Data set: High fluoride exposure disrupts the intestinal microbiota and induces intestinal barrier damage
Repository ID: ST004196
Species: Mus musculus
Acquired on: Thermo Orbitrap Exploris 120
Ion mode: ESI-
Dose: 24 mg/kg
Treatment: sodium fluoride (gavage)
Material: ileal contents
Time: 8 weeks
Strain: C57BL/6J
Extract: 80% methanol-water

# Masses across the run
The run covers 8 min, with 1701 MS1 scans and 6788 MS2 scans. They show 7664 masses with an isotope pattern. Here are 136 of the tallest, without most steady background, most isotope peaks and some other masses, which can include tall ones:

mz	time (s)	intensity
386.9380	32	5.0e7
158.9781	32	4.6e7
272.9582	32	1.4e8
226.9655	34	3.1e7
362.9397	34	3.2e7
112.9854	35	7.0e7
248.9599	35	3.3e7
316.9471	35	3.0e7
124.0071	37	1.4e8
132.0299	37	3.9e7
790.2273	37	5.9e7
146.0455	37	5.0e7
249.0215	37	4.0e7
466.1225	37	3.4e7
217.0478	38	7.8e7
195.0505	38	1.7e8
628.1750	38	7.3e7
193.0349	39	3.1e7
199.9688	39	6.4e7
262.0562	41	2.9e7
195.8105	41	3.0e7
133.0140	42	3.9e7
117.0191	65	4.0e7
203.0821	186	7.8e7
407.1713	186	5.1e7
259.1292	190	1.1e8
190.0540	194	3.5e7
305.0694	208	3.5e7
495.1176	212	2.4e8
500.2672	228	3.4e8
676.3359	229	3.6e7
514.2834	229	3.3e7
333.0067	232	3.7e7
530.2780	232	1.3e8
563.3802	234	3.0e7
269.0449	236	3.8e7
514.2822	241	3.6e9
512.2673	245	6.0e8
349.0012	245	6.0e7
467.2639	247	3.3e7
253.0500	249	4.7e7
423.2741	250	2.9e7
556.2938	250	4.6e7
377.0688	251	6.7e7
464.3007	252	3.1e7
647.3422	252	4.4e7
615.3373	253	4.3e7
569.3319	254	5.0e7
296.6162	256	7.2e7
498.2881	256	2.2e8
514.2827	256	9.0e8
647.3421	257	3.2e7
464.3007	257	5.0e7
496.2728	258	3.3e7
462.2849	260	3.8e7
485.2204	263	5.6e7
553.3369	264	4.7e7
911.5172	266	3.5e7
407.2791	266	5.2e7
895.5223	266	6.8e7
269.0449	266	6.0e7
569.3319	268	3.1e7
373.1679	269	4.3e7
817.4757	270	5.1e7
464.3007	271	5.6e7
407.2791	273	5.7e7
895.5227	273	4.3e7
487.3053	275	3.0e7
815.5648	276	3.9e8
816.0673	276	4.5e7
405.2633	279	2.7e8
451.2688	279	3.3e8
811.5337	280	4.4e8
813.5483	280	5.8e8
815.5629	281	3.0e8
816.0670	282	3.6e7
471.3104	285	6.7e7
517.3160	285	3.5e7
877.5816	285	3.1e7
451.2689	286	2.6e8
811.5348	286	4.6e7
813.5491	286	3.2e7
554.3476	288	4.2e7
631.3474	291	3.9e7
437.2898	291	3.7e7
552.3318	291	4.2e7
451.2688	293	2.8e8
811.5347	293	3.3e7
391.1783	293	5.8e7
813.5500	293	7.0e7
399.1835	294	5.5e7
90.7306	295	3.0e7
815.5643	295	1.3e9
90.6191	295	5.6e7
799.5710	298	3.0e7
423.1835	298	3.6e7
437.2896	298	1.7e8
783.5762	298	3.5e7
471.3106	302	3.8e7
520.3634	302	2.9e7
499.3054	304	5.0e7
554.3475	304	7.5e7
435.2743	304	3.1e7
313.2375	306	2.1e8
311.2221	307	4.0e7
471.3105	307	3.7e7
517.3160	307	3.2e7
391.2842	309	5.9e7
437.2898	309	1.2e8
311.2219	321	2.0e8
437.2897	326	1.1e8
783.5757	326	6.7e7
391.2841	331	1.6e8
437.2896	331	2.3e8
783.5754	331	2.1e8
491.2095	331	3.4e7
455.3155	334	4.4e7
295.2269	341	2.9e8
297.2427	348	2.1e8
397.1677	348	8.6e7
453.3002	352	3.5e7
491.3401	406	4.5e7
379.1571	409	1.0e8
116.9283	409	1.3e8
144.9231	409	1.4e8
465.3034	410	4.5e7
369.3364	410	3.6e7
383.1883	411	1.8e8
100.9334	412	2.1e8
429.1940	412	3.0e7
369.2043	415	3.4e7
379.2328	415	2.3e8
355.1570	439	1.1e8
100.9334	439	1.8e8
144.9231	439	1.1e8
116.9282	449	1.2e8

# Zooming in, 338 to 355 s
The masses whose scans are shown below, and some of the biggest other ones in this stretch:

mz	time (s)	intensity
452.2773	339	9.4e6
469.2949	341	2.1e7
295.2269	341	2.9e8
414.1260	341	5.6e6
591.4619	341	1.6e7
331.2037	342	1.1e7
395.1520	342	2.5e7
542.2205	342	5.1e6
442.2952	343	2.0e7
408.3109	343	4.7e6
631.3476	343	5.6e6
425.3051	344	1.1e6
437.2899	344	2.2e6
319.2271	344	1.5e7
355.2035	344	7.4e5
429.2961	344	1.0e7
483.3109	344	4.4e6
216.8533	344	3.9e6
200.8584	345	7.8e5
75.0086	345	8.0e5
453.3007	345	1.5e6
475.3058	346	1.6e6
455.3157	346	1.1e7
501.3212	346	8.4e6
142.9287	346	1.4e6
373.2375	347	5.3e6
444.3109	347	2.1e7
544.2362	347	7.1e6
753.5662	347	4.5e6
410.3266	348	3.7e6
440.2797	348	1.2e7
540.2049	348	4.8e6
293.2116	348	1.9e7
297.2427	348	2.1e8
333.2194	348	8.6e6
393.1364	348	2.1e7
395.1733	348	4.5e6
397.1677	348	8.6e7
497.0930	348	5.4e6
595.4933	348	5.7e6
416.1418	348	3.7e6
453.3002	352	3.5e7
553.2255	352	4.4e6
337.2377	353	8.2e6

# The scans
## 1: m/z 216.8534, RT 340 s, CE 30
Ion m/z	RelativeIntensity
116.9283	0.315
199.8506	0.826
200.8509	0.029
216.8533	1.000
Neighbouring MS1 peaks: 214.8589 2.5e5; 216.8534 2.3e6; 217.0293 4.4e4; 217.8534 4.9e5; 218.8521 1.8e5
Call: Reads as inorganic or metal-containing ion.

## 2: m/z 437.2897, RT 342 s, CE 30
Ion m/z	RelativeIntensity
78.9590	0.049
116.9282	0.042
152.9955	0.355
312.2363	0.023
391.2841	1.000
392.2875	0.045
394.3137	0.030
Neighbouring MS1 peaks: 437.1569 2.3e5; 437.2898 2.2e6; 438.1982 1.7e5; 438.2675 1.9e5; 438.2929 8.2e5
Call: Ion formula C25H41O6-; adduct and structure open. A better scan would help confirm this.
Peaks: 391.2841 C24H39O4- (loss of CH2O2)

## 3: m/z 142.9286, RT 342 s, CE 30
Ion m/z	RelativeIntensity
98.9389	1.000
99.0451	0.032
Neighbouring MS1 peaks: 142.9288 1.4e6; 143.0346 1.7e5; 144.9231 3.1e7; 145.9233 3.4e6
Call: Reads as inorganic or metal-containing ion. A better scan would help confirm this.

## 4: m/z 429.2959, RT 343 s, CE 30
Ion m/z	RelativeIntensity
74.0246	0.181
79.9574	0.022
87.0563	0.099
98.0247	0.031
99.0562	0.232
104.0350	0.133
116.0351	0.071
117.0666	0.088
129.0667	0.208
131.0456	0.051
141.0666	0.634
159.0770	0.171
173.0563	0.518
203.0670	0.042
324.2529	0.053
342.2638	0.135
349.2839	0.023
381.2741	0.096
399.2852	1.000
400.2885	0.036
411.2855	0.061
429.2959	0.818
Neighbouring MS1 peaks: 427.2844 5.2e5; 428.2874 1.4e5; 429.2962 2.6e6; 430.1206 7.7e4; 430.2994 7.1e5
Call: Ion C22H41N2O6-, likely [M-H]- of C22H42N2O6; structure open.
Peaks: 74.0246 C2H4NO2- | 87.0563 C3H7N2O- | 99.0562 C4H7N2O- | 104.0350 C3H6NO3- | 116.0351 C4H6NO3- | 117.0666 C4H9N2O2- | 129.0667 C5H9N2O2- | 131.0456 C4H7N2O3- | 141.0666 C6H9N2O2- | 159.0770 C6H11N2O3- | 173.0563 C6H9N2O4- | 203.0670 C7H11N2O5- | 324.2529 C19H34NO3- | 342.2638 C19H36NO4- (loss of C3H5NO2) | 381.2741 C21H37N2O4- (loss of CH4O2) | 399.2852 C21H39N2O5- (loss of CH2O) | 411.2855 C22H39N2O5- (loss of H2O) | 429.2959 C22H41N2O6- precursor
Structure candidates for C22H42N2O6 [M-H]-, most likely first: N-3-hydroxy-13-methyl-hexadecanoyl glycyl-serine, CC(C)CCCCCCCCCCCC(O)CC(=O)NCC(=O)NC(CO)C(=O)O, p=0.24 | CCCCCCCCCCCCCCC(O)CC(=O)NCC(=O)NC(CO)C(=O)O (in silico), p=0.08 | none of these, p=0.68

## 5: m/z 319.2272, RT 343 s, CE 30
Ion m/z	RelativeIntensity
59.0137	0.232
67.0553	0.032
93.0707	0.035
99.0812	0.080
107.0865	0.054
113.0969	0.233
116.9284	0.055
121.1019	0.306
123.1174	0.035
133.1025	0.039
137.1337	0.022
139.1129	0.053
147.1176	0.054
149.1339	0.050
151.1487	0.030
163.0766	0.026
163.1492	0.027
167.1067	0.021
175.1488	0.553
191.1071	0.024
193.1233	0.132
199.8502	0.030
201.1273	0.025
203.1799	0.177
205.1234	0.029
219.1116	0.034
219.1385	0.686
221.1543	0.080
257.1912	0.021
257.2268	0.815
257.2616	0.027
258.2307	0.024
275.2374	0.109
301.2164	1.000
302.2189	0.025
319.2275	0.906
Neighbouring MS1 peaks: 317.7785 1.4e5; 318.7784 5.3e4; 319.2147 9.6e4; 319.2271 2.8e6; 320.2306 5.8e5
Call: [M-H]- of FA 20:4;O, C20H32O3; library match, given at the level the spectrum supports.
Peaks: 59.0137 C2H3O2- | 67.0553 C5H7- | 93.0707 C7H9- | 99.0812 C6H11O- | 107.0865 C8H11- | 113.0969 C7H13O- | 121.1019 C9H13- | 123.1174 C9H15- | 133.1025 C10H13- | 139.1129 C9H15O- | 147.1176 C11H15- | 149.1339 C11H17- | 151.1487 C11H19- | 163.0766 C10H11O2- | 163.1492 C12H19- | 167.1067 C10H15O2- | 175.1488 C13H19- | 193.1233 C12H17O2- | 201.1273 C14H17O- | 203.1799 C15H23- | 205.1234 C13H17O2- | 219.1385 C14H19O2- | 221.1543 C14H21O2- (loss of C6H10O) | 257.2268 C19H29- (loss of CH2O3) | 275.2374 C19H31O- (loss of CO2) | 301.2164 C20H29O2- (loss of H2O) | 319.2275 C20H31O3- precursor

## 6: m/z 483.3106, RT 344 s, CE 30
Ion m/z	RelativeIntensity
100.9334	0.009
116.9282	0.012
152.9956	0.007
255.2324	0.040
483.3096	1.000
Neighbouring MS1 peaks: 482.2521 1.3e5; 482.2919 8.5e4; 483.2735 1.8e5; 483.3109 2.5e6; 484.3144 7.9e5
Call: Tentative composition C30H43O5-. Another ion of the same compound would help confirm this.
Peaks: 255.2324 C16H31O2- | 483.3096 C30H43O5- precursor

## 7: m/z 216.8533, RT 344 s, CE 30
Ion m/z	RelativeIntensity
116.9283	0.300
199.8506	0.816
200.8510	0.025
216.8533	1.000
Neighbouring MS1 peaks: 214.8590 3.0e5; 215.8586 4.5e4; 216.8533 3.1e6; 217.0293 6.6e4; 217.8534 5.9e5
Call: Reads as inorganic or metal-containing ion.

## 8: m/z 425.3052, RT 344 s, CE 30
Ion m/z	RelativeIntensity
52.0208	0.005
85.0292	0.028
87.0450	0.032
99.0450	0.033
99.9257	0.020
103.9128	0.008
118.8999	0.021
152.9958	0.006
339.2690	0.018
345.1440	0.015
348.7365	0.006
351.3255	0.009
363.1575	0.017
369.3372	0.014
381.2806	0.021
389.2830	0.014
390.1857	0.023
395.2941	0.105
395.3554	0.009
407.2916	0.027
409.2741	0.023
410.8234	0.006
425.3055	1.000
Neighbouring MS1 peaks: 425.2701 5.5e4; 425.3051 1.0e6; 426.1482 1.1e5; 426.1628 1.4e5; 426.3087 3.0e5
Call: Ion formula C28H41O3-; adduct and structure open.
Peaks: 85.0292 C4H5O2- | 87.0450 C4H7O2- | 99.0450 C5H7O2- | 339.2690 C24H35O- (loss of C4H6O2) | 395.2941 C27H39O2- (loss of CH2O) | 409.2741 C27H37O3- (loss of CH4) | 425.3055 C28H41O3- precursor

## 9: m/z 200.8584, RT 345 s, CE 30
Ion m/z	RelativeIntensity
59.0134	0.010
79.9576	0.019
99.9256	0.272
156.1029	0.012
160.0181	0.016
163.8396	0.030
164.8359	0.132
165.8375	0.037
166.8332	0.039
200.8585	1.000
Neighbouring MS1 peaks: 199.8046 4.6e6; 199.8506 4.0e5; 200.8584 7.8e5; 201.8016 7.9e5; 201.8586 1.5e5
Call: Reads as inorganic or metal-containing ion.

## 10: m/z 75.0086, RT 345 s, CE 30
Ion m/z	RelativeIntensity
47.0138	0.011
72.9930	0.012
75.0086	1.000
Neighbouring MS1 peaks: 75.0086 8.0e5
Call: Ion formula C2H3O3-; adduct and structure open. A better scan would help confirm this.

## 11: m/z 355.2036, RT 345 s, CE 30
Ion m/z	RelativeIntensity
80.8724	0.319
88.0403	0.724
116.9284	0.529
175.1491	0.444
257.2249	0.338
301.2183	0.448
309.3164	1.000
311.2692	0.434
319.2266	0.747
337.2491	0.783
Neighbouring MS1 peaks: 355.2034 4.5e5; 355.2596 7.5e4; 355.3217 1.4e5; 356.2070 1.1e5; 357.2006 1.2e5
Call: Appears at about the same time as scan 5, and together they fit one molecule, C20H32O3, as [M-H]- there and [M+Cl]- here. That would make the ion C20H32ClO3-.

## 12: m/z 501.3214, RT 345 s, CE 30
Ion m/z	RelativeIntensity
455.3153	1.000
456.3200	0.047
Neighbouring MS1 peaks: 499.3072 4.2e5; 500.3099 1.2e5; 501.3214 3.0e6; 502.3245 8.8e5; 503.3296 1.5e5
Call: Tentative composition C30H45O6-.
Peaks: 455.3153 C29H43O4- (loss of CH2O2)

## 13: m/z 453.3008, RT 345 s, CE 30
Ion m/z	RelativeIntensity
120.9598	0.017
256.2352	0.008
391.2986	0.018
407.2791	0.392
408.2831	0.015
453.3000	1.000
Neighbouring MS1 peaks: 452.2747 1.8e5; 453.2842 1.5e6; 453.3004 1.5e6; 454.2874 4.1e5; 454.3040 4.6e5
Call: Tentative composition C29H41O4-. A better scan would help confirm this. The spectrum may be mixed.

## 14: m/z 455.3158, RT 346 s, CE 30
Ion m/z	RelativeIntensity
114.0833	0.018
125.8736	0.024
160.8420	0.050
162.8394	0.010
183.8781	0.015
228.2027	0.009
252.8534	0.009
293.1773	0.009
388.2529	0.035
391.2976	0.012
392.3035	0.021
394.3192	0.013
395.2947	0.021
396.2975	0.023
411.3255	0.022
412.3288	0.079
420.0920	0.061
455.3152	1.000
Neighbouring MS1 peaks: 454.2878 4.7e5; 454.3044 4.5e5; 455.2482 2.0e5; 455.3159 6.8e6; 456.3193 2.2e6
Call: Tentative composition C29H43O4-. Another ion of the same compound would help confirm this.

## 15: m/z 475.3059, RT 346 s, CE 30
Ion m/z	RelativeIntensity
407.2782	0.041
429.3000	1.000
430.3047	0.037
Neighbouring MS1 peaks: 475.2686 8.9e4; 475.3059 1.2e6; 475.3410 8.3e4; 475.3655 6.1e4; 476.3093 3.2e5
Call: Ion formula C28H43O6-; adduct and structure open.
Peaks: 429.3000 C27H41O4- (loss of CH2O2)

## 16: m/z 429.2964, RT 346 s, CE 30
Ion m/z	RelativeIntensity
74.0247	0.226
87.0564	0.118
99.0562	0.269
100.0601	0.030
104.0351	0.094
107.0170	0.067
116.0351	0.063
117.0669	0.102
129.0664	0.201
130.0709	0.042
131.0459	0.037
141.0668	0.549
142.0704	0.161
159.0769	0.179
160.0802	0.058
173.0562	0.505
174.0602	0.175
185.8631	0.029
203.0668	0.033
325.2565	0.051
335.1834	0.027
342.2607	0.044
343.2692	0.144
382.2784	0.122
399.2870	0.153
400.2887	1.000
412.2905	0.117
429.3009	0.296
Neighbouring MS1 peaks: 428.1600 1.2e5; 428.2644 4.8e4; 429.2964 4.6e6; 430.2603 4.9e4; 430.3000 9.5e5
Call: Ion C22H41N2O6-, likely [M-H]- of C22H42N2O6; structure open. Class: Carboxylic acids and derivatives. A better scan would help confirm this.
Peaks: 74.0247 C2H4NO2- | 87.0564 C3H7N2O- | 99.0562 C4H7N2O- | 104.0351 C3H6NO3- | 116.0351 C4H6NO3- | 117.0669 C4H9N2O2- | 129.0664 C5H9N2O2- | 141.0668 C6H9N2O2- | 159.0769 C6H11N2O3- | 173.0562 C6H9N2O4- | 429.3009 C22H41N2O6- precursor
Structure candidates for C22H42N2O6 [M-H]-, most likely first: N-3-hydroxy-13-methyl-hexadecanoyl glycyl-serine, CC(C)CCCCCCCCCCCC(O)CC(=O)NCC(=O)NC(CO)C(=O)O, p=0.22 | CCCCCCCCCCCCCCC(O)CC(=O)NCC(=O)NC(CO)C(=O)O (in silico), p=0.07 | none of these, p=0.71

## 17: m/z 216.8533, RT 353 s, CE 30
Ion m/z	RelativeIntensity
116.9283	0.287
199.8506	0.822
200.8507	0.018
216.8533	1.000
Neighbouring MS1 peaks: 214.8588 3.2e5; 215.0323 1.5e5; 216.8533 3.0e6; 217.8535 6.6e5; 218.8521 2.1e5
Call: Reads as inorganic or metal-containing ion.

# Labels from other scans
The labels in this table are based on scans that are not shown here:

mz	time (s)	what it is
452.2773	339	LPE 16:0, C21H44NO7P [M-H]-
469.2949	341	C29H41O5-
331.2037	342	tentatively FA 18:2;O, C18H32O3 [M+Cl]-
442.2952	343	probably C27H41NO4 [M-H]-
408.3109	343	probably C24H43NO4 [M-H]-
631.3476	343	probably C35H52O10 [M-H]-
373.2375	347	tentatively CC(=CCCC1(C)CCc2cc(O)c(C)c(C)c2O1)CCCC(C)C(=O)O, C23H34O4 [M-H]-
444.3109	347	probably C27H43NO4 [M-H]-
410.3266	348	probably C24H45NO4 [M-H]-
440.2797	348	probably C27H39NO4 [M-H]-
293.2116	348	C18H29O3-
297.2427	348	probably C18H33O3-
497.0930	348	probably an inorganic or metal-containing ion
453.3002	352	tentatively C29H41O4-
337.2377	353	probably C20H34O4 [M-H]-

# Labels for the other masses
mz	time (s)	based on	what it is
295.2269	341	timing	probably [M-H]- of the molecule that gives 331.2037 (tentatively FA 18:2;O)
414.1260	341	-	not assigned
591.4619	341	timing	probably [2M-H]- of the molecule that gives 331.2037 (tentatively FA 18:2;O)
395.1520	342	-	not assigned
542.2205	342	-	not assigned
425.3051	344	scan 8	C28H41O3-
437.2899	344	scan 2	probably C25H41O6-
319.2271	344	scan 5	putatively FA 20:4;O, C20H32O3 [M-H]-
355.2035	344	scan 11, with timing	probably [M+Cl]- of the molecule that gives 319.2271 (putatively FA 20:4;O)
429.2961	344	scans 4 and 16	probably C22H42N2O6 [M-H]-
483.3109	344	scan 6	tentatively C30H43O5-
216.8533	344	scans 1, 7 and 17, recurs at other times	probably an inorganic or metal-containing ion (perhaps background, or a peak's tail)
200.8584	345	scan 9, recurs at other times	probably an inorganic or metal-containing ion (perhaps background, or a peak's tail)
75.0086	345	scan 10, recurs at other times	probably C2H3O3- (perhaps background, or a peak's tail)
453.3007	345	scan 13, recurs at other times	tentatively C29H41O4- (the spectrum may be mixed) (perhaps background, or a peak's tail)
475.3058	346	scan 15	C28H43O6-
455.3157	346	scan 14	tentatively C29H43O4-
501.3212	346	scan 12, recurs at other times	tentatively C30H45O6- (perhaps background, or a peak's tail)
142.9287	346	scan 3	probably an inorganic or metal-containing ion
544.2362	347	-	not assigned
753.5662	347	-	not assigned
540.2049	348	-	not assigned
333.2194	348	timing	probably [M+Cl]- of the molecule that gives 297.2427 (C18H34O3)
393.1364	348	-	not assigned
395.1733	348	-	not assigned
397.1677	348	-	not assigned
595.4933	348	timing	probably [2M-H]- of the molecule that gives 297.2427 (C18H34O3)
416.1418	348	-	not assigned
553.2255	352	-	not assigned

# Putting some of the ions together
- At 342 s, 3 masses probably come from one molecule, tentatively FA 18:2;O (C18H32O3): 331.2037 [M+Cl]-, 295.2269 [M-H]- and 591.4619 [2M-H]-.
- At 344 s, 2 masses probably come from one molecule, putatively FA 20:4;O (C20H32O3): 319.2271 [M-H]- and 355.2035 [M+Cl]-.
- At 348 s, 3 masses probably come from one molecule, C18H34O3: 297.2427 [M-H]-, 333.2194 [M+Cl]- and 595.4933 [2M-H]-.